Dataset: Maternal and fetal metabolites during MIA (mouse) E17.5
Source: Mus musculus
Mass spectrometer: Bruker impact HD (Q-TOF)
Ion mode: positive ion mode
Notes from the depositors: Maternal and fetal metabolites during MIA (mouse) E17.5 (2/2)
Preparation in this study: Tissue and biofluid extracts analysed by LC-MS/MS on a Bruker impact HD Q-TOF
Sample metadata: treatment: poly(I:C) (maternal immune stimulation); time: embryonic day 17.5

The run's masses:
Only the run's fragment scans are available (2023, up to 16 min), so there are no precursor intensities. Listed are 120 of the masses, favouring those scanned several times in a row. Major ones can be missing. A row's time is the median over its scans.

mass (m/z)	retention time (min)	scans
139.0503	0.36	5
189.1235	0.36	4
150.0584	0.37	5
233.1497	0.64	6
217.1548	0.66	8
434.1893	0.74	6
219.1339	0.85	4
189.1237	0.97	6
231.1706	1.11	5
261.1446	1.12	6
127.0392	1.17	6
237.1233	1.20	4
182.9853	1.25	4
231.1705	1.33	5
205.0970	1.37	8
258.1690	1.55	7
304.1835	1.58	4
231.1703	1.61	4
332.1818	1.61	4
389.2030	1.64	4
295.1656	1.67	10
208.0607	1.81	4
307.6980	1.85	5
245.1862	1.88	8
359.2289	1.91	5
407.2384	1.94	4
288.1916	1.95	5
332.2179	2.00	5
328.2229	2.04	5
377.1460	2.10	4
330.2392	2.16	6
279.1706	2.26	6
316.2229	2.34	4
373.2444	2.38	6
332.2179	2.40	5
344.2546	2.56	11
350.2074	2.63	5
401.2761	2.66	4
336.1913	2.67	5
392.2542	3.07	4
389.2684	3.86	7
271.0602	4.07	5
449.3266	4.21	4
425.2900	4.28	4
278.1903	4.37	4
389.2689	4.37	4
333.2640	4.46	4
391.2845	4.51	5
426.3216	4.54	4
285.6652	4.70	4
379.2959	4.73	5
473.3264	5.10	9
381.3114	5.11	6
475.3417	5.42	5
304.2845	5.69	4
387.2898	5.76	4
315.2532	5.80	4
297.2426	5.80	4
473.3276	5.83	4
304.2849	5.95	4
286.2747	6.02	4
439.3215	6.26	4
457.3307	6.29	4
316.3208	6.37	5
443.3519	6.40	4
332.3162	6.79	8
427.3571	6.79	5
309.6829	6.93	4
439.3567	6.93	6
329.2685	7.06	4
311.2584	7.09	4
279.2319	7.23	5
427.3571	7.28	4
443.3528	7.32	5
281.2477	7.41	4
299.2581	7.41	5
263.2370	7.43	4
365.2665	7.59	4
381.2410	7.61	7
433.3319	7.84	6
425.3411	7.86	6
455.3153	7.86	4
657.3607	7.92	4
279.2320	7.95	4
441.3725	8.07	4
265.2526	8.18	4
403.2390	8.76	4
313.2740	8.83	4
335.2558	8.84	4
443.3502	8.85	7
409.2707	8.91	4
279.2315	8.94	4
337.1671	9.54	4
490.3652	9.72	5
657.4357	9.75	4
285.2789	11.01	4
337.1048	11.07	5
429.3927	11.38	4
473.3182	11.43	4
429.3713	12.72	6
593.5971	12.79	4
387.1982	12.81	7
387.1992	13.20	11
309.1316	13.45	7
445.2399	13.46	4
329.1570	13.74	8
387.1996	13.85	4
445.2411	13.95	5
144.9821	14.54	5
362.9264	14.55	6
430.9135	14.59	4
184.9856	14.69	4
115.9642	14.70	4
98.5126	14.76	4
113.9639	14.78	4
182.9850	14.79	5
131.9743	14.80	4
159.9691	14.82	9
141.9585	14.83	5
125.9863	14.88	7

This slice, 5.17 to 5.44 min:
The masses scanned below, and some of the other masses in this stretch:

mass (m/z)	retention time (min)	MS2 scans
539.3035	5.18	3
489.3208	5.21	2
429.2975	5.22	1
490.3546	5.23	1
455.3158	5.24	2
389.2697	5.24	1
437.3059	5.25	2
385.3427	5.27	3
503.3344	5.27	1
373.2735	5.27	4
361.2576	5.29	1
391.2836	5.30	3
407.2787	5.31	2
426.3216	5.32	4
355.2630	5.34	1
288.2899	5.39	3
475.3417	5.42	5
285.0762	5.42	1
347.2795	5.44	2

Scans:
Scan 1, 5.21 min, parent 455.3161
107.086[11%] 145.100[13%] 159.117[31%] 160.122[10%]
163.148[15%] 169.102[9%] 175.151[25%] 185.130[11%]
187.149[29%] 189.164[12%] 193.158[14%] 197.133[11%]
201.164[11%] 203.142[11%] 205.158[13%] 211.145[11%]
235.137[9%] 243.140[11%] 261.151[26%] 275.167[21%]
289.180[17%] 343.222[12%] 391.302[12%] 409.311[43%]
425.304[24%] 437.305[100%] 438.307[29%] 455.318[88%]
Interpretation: Composition C29H43O4+; not identified further. (p = 1.00).
Peak assignments: m/z 107.086 C8H11+; m/z 159.117 C12H15+; m/z 163.148 C12H19+; m/z 169.102 C13H13+; m/z 187.149 C14H19+; m/z 189.164 C14H21+; m/z 193.158 C13H21O+; m/z 197.133 C15H17+; m/z 201.164 C15H21+; m/z 203.142 C14H19O+; m/z 205.158 C14H21O+; m/z 243.140 C16H19O2+; m/z 261.151 C16H21O3+; m/z 275.167 C17H23O3+; m/z 289.180 C18H25O3+; m/z 391.302 C28H39O+ (CH2O2 + H2O lost); m/z 409.311 C28H41O2+ (CH2O2 lost); m/z 425.304 C28H41O3+ (CH2O lost); m/z 437.305 C29H41O3+ (H2O lost); m/z 455.318 C29H43O4+ (precursor)

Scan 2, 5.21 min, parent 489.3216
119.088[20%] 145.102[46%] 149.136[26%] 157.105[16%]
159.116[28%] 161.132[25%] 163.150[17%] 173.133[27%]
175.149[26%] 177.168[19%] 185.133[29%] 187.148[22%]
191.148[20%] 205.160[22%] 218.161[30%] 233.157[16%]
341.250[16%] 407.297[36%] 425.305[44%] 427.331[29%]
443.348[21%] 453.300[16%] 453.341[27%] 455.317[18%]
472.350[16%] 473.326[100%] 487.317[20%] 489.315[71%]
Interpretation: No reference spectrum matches. Formula: undetermined. Mass differences fit 2 H2O to 453.300, CH2O2 + H2O to 425.305. By mass alone: 173.133 C13H17+, 145.102 C11H13+.

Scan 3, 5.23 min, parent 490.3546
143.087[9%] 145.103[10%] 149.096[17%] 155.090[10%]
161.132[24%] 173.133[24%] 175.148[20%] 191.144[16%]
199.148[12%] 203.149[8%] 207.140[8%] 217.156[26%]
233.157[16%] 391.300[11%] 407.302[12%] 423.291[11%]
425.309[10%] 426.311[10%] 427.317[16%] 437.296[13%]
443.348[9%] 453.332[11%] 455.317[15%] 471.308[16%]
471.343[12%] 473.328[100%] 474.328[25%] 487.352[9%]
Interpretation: Best ion formula, uncertain: C29H48NO5+. (p = 0.63).
Peak assignments: m/z 143.087 C11H11+; m/z 149.096 C10H13O+; m/z 161.132 C12H17+; m/z 173.133 C13H17+; m/z 175.148 C13H19+; m/z 191.144 C13H19O+; m/z 199.148 C15H19+; m/z 391.300 C28H39O+; m/z 423.291 C28H39O3+; m/z 425.309 C28H41O3+; m/z 455.317 C29H43O4+ (H2O + NH3 lost); m/z 473.328 C29H45O5+ (NH3 lost)

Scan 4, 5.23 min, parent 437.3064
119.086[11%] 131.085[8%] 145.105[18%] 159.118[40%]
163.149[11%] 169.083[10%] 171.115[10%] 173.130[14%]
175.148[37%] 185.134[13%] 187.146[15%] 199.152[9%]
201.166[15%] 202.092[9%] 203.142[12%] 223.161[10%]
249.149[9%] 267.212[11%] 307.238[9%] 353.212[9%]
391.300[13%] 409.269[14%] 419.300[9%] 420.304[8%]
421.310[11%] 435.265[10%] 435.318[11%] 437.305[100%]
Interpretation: Best ion formula, uncertain: C29H41O3+.

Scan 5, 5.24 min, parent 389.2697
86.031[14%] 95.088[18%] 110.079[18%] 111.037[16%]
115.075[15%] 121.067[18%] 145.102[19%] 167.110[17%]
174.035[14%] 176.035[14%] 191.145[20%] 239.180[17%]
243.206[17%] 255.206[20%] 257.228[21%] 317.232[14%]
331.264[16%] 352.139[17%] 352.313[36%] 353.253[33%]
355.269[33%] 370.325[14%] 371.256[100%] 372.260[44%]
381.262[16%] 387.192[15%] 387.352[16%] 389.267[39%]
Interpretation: Composition C24H37O4+; not identified further. Some main peaks are unassigned, so the spectrum may be mixed.

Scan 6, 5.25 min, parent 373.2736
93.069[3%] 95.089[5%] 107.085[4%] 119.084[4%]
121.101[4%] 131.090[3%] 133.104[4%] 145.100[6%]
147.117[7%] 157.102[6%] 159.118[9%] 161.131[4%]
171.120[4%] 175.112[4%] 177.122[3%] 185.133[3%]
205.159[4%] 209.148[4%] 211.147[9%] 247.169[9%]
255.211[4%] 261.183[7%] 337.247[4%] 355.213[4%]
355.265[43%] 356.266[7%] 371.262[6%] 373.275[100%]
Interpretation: Composition C24H37O3+; not identified further. (p = 1.00). Likely class: Steroids and steroid derivatives. Possibly formed in the source.
Peak assignments: m/z 93.069 C7H9+; m/z 107.085 C8H11+; m/z 121.101 C9H13+; m/z 147.117 C11H15+; m/z 157.102 C12H13+; m/z 159.118 C12H15+; m/z 175.112 C12H15O+; m/z 185.133 C14H17+; m/z 205.159 C14H21O+; m/z 211.147 C16H19+; m/z 247.169 C16H23O2+; m/z 255.211 C19H27+; m/z 261.183 C17H25O2+; m/z 355.265 C24H35O2+ (H2O lost); m/z 373.275 C24H37O3+ (precursor)

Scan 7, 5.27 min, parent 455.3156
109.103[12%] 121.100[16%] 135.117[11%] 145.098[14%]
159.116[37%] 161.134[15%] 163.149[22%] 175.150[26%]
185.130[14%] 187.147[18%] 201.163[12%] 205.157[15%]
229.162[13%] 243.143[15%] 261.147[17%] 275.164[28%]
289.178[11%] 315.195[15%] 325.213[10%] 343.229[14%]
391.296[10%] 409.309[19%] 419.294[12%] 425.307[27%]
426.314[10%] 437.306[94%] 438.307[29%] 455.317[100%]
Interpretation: Composition C29H43O4+; not identified further. (p = 1.00).
Peak assignments: m/z 121.100 C9H13+; m/z 135.117 C10H15+; m/z 159.116 C12H15+; m/z 163.149 C12H19+; m/z 187.147 C14H19+; m/z 201.163 C15H21+; m/z 205.157 C14H21O+; m/z 275.164 C17H23O3+; m/z 289.178 C18H25O3+; m/z 315.195 C20H27O3+; m/z 343.229 C22H31O3+; m/z 409.309 C28H41O2+ (CH2O2 lost); m/z 419.294 C29H39O2+ (2 H2O lost); m/z 425.307 C28H41O3+ (CH2O lost); m/z 437.306 C29H41O3+ (H2O lost); m/z 455.317 C29H43O4+ (precursor)

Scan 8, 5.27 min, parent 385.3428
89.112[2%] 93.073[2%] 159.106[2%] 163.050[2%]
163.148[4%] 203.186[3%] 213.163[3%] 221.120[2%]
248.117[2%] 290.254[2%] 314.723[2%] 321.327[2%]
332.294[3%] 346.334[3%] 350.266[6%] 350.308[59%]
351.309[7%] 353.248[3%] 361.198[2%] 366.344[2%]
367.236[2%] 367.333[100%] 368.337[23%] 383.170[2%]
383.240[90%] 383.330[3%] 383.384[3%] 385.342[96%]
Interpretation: Best ion formula, uncertain: C22H45N2O3+. (p = 0.72).
Peak assignments: m/z 350.308 C22H40NO2+ (H2O + NH3 lost); m/z 367.333 C22H43N2O2+ (H2O lost); m/z 385.342 C22H45N2O3+ (precursor)

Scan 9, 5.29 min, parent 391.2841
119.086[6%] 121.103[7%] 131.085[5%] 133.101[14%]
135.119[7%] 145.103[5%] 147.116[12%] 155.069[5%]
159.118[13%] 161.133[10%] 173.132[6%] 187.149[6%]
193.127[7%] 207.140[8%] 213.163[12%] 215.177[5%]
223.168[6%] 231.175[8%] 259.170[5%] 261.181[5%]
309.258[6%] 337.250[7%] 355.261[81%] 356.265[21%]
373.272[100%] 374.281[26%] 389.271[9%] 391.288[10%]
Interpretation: Composition C24H39O4+; not identified further. (p = 1.00). Likely class: Steroids and steroid derivatives.
Peak assignments: m/z 119.086 C9H11+; m/z 131.085 C10H11+; m/z 133.101 C10H13+; m/z 145.103 C11H13+; m/z 147.116 C11H15+; m/z 159.118 C12H15+; m/z 161.133 C12H17+; m/z 173.132 C13H17+; m/z 187.149 C14H19+; m/z 207.140 C13H19O2+; m/z 213.163 C16H21+; m/z 223.168 C14H23O2+; m/z 231.175 C16H23O+; m/z 259.170 C17H23O2+; m/z 309.258 C23H33+; m/z 337.250 C24H33O+ (3 H2O lost); m/z 355.261 C24H35O2+ (2 H2O lost); m/z 373.272 C24H37O3+ (H2O lost); m/z 391.288 C24H39O4+ (precursor)

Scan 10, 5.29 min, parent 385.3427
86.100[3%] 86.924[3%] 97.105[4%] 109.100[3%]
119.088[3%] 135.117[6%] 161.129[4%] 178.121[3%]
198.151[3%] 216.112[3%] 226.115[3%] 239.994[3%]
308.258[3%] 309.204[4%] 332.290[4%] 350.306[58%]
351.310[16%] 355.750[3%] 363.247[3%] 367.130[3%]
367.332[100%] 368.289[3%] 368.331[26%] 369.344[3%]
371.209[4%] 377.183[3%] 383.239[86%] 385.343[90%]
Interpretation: Best ion formula, uncertain: C22H45N2O3+. (p = 0.72).
Peak assignments: m/z 135.117 C10H15+; m/z 161.129 C7H17N2O2+; m/z 350.306 C22H40NO2+ (H2O + NH3 lost); m/z 367.332 C22H43N2O2+ (H2O lost); m/z 385.343 C22H45N2O3+ (precursor)

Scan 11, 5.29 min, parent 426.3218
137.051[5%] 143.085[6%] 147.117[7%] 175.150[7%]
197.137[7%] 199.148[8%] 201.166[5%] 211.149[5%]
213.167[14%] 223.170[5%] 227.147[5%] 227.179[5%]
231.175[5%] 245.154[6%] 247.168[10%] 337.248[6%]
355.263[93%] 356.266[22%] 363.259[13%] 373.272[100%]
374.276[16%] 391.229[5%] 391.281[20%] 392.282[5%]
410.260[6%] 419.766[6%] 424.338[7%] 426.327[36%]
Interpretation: Ion C24H44NO5+, likely [M+NH4]+ of C24H40O5; structure open. A better scan would help confirm this. (p = 0.77).
Peak assignments: m/z 143.085 C11H11+; m/z 147.117 C11H15+; m/z 199.148 C15H19+; m/z 211.149 C16H19+; m/z 223.170 C14H23O2+; m/z 227.179 C17H23+; m/z 231.175 C16H23O+; m/z 355.263 C24H35O2+; m/z 373.272 C24H37O3+ (2 H2O + NH3 lost)
Ranked candidates for C24H40O5 [M+NH4]+: Muricholic acid, CC(CCC(=O)O)C1CCC2C3C(O)C(O)C4CC(O)CCC4(C)C3CCC12C: 0.23; 1,3,12-Trihydroxycholan-24-oic acid, CC(CCC(=O)O)C1CCC2C3CCC4CC(O)CC(O)C4(C)C3CC(O)C12C: 0.05; cholic acid, CC(CCC(=O)O)C1CCC2C3C(O)CC4CC(O)CCC4(C)C3CC(O)C12C: 0.04; 1beta,3alpha,7alpha-Trihydroxy-5beta-cholan-24-oic Acid, CC(CCC(=O)O)C1CCC2C3C(O)CC4CC(O)CC(O)C4(C)C3CCC12C: 0.03; none of these: 0.65

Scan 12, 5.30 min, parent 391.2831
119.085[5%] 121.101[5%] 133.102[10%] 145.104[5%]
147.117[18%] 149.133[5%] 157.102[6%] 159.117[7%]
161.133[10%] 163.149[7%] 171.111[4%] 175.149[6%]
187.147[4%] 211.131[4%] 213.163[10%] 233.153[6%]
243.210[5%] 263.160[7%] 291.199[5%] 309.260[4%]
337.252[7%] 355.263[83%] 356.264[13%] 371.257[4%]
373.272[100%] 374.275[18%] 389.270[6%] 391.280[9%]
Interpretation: Appears at about the same time as scan 11, and the two masses fit one molecule, C24H40O5, as [M+NH4]+ there and [M+H-H2O]+ here. So this ion is probably C24H39O4+.
Peak assignments: m/z 119.085 C9H11+; m/z 121.101 C9H13+; m/z 133.102 C10H13+; m/z 147.117 C11H15+; m/z 149.133 C11H17+; m/z 157.102 C12H13+; m/z 159.117 C12H15+; m/z 161.133 C12H17+; m/z 163.149 C12H19+; m/z 175.149 C13H19+; m/z 187.147 C14H19+; m/z 213.163 C16H21+; m/z 233.153 C15H21O2+; m/z 243.210 C18H27+; m/z 309.260 C23H33+; m/z 337.252 C24H33O+ (3 H2O lost); m/z 355.263 C24H35O2+ (2 H2O lost); m/z 373.272 C24H37O3+ (H2O lost); m/z 391.280 C24H39O4+ (precursor)

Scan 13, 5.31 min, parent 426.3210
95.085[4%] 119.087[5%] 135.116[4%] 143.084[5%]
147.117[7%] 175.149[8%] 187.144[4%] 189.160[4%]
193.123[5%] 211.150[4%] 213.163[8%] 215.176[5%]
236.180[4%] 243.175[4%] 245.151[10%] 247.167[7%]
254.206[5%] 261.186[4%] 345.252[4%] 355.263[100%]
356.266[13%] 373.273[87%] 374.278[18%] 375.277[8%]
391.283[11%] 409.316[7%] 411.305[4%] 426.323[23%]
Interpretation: Tentative: cholic acid (C24H40O5, [M+NH4]+), CC(CCC(=O)O)C1CCC2C3C(O)CC4CC(O)CCC4(C)C3CC(O)C12C, or a close isomer. Class: Lipids and lipid-like molecules > Steroids and steroid derivatives.
Peak assignments: m/z 95.085 C7H11+; m/z 135.116 C10H15+; m/z 143.084 C11H11+; m/z 147.117 C11H15+; m/z 213.163 C16H21+; m/z 355.263 C24H35O2+; m/z 373.273 C24H37O3+ (2 H2O + NH3 lost); m/z 391.283 C24H39O4+ (H2O + NH3 lost); m/z 426.323 C24H44NO5+ (precursor)

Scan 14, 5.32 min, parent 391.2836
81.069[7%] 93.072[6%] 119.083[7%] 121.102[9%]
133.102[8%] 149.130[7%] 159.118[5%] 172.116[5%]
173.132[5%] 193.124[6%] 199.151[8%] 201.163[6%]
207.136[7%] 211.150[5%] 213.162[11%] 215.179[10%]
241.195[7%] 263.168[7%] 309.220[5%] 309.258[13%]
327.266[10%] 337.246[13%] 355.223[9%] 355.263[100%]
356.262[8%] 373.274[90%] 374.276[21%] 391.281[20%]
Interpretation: Appears at about the same time as scan 13, and together they fit one molecule, C24H40O5, as [M+NH4]+ there and [M+H-H2O]+ here. That would make the ion C24H39O4+.
Peak assignments: m/z 81.069 C6H9+; m/z 121.102 C9H13+; m/z 133.102 C10H13+; m/z 159.118 C12H15+; m/z 173.132 C13H17+; m/z 201.163 C15H21+; m/z 211.150 C16H19+; m/z 215.179 C16H23+; m/z 241.195 C18H25+; m/z 309.220 C22H29O+; m/z 309.258 C23H33+; m/z 327.266 C23H35O+ (CH2O2 + H2O lost); m/z 355.263 C24H35O2+ (2 H2O lost); m/z 373.274 C24H37O3+ (H2O lost); m/z 391.281 C24H39O4+ (precursor)

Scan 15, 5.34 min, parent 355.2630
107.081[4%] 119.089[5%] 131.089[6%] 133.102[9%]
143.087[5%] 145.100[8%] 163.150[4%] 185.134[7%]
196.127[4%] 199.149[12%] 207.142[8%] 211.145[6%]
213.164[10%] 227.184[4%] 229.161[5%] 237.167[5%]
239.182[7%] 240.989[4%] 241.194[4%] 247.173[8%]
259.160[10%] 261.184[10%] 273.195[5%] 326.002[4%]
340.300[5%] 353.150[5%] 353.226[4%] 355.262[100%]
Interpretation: Best ion formula, uncertain: C24H35O2+. Possibly formed in the source.

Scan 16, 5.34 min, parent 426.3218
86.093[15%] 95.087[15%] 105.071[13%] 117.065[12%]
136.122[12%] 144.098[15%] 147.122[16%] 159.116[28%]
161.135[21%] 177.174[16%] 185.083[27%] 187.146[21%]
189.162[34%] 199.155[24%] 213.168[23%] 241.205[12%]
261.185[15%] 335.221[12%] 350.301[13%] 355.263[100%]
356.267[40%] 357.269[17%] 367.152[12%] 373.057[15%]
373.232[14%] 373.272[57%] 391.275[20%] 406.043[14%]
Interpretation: Composition C24H44NO5+; not identified further.

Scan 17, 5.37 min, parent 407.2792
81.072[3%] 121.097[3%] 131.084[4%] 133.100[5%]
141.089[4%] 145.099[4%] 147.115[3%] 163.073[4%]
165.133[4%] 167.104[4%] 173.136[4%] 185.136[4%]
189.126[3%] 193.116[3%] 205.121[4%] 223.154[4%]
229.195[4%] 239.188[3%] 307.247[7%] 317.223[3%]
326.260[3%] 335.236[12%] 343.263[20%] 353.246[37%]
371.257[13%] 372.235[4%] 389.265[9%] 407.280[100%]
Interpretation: Composition C24H39O5+; not identified further. (p = 1.00). Likely class: Steroids and steroid derivatives.
Peak assignments: m/z 133.100 C10H13+; m/z 205.121 C13H17O2+; m/z 223.154 C10H23O5+; m/z 229.195 C17H25+; m/z 307.247 C16H35O5+; m/z 335.236 C24H31O+; m/z 343.263 C23H35O2+ (CH2O2 + H2O lost); m/z 353.246 C24H33O2+ (3 H2O lost); m/z 371.257 C24H35O3+ (2 H2O lost); m/z 407.280 C24H39O5+ (precursor)

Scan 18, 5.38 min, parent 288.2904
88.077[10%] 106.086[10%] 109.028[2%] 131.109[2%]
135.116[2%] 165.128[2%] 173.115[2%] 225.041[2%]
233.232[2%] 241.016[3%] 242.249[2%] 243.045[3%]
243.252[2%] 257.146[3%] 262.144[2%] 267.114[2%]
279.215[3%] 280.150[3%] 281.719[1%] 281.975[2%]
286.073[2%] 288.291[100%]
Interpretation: Composition C17H38NO2+; not identified further.

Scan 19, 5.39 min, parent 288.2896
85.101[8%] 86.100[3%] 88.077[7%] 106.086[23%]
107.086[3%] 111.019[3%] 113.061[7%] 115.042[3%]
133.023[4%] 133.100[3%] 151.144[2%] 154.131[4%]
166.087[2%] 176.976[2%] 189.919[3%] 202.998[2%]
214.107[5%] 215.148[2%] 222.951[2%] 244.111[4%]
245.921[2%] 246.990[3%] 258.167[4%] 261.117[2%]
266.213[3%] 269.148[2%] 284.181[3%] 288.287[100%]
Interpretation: Composition C17H38NO2+; not identified further.

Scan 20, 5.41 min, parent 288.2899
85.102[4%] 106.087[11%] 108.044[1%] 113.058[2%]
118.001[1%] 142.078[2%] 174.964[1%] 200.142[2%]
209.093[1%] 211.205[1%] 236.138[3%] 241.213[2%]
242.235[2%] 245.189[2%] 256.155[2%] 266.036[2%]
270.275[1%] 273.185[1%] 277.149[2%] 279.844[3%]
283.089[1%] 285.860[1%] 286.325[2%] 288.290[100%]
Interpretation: Composition C17H38NO2+; not identified further.

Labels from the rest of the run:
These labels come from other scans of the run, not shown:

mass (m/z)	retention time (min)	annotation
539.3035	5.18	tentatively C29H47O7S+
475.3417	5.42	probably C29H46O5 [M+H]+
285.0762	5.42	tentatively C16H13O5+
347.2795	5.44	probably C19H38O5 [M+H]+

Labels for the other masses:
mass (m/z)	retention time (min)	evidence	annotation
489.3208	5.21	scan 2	unassigned
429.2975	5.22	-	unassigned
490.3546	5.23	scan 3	tentatively C29H48NO5+
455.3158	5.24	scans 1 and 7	C29H43O4+
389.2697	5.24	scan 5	probably C24H37O4+ (the spectrum may be mixed)
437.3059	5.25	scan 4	tentatively C29H41O3+
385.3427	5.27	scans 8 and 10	tentatively C22H45N2O3+
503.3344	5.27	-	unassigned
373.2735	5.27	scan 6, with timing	probably [M+H-2H2O]+ of the molecule that gives 426.3216 (tentatively cholic acid or an isomer)
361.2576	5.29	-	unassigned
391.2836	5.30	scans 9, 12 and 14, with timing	probably [M+H-H2O]+ of the molecule that gives 426.3216 (tentatively cholic acid or an isomer)
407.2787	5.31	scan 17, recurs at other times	C24H39O5+ (perhaps background, or a peak's tail)
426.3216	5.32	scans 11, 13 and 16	tentatively cholic acid or an isomer, C24H40O5 [M+NH4]+
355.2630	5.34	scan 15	tentatively C24H35O2+
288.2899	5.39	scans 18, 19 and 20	probably C17H38NO2+

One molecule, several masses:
- At 5.32 min, 3 masses probably come from one molecule, tentatively cholic acid or an isomer (C24H40O5): 426.3216 [M+NH4]+, 391.2836 [M+H-H2O]+ and 373.2735 [M+H-2H2O]+.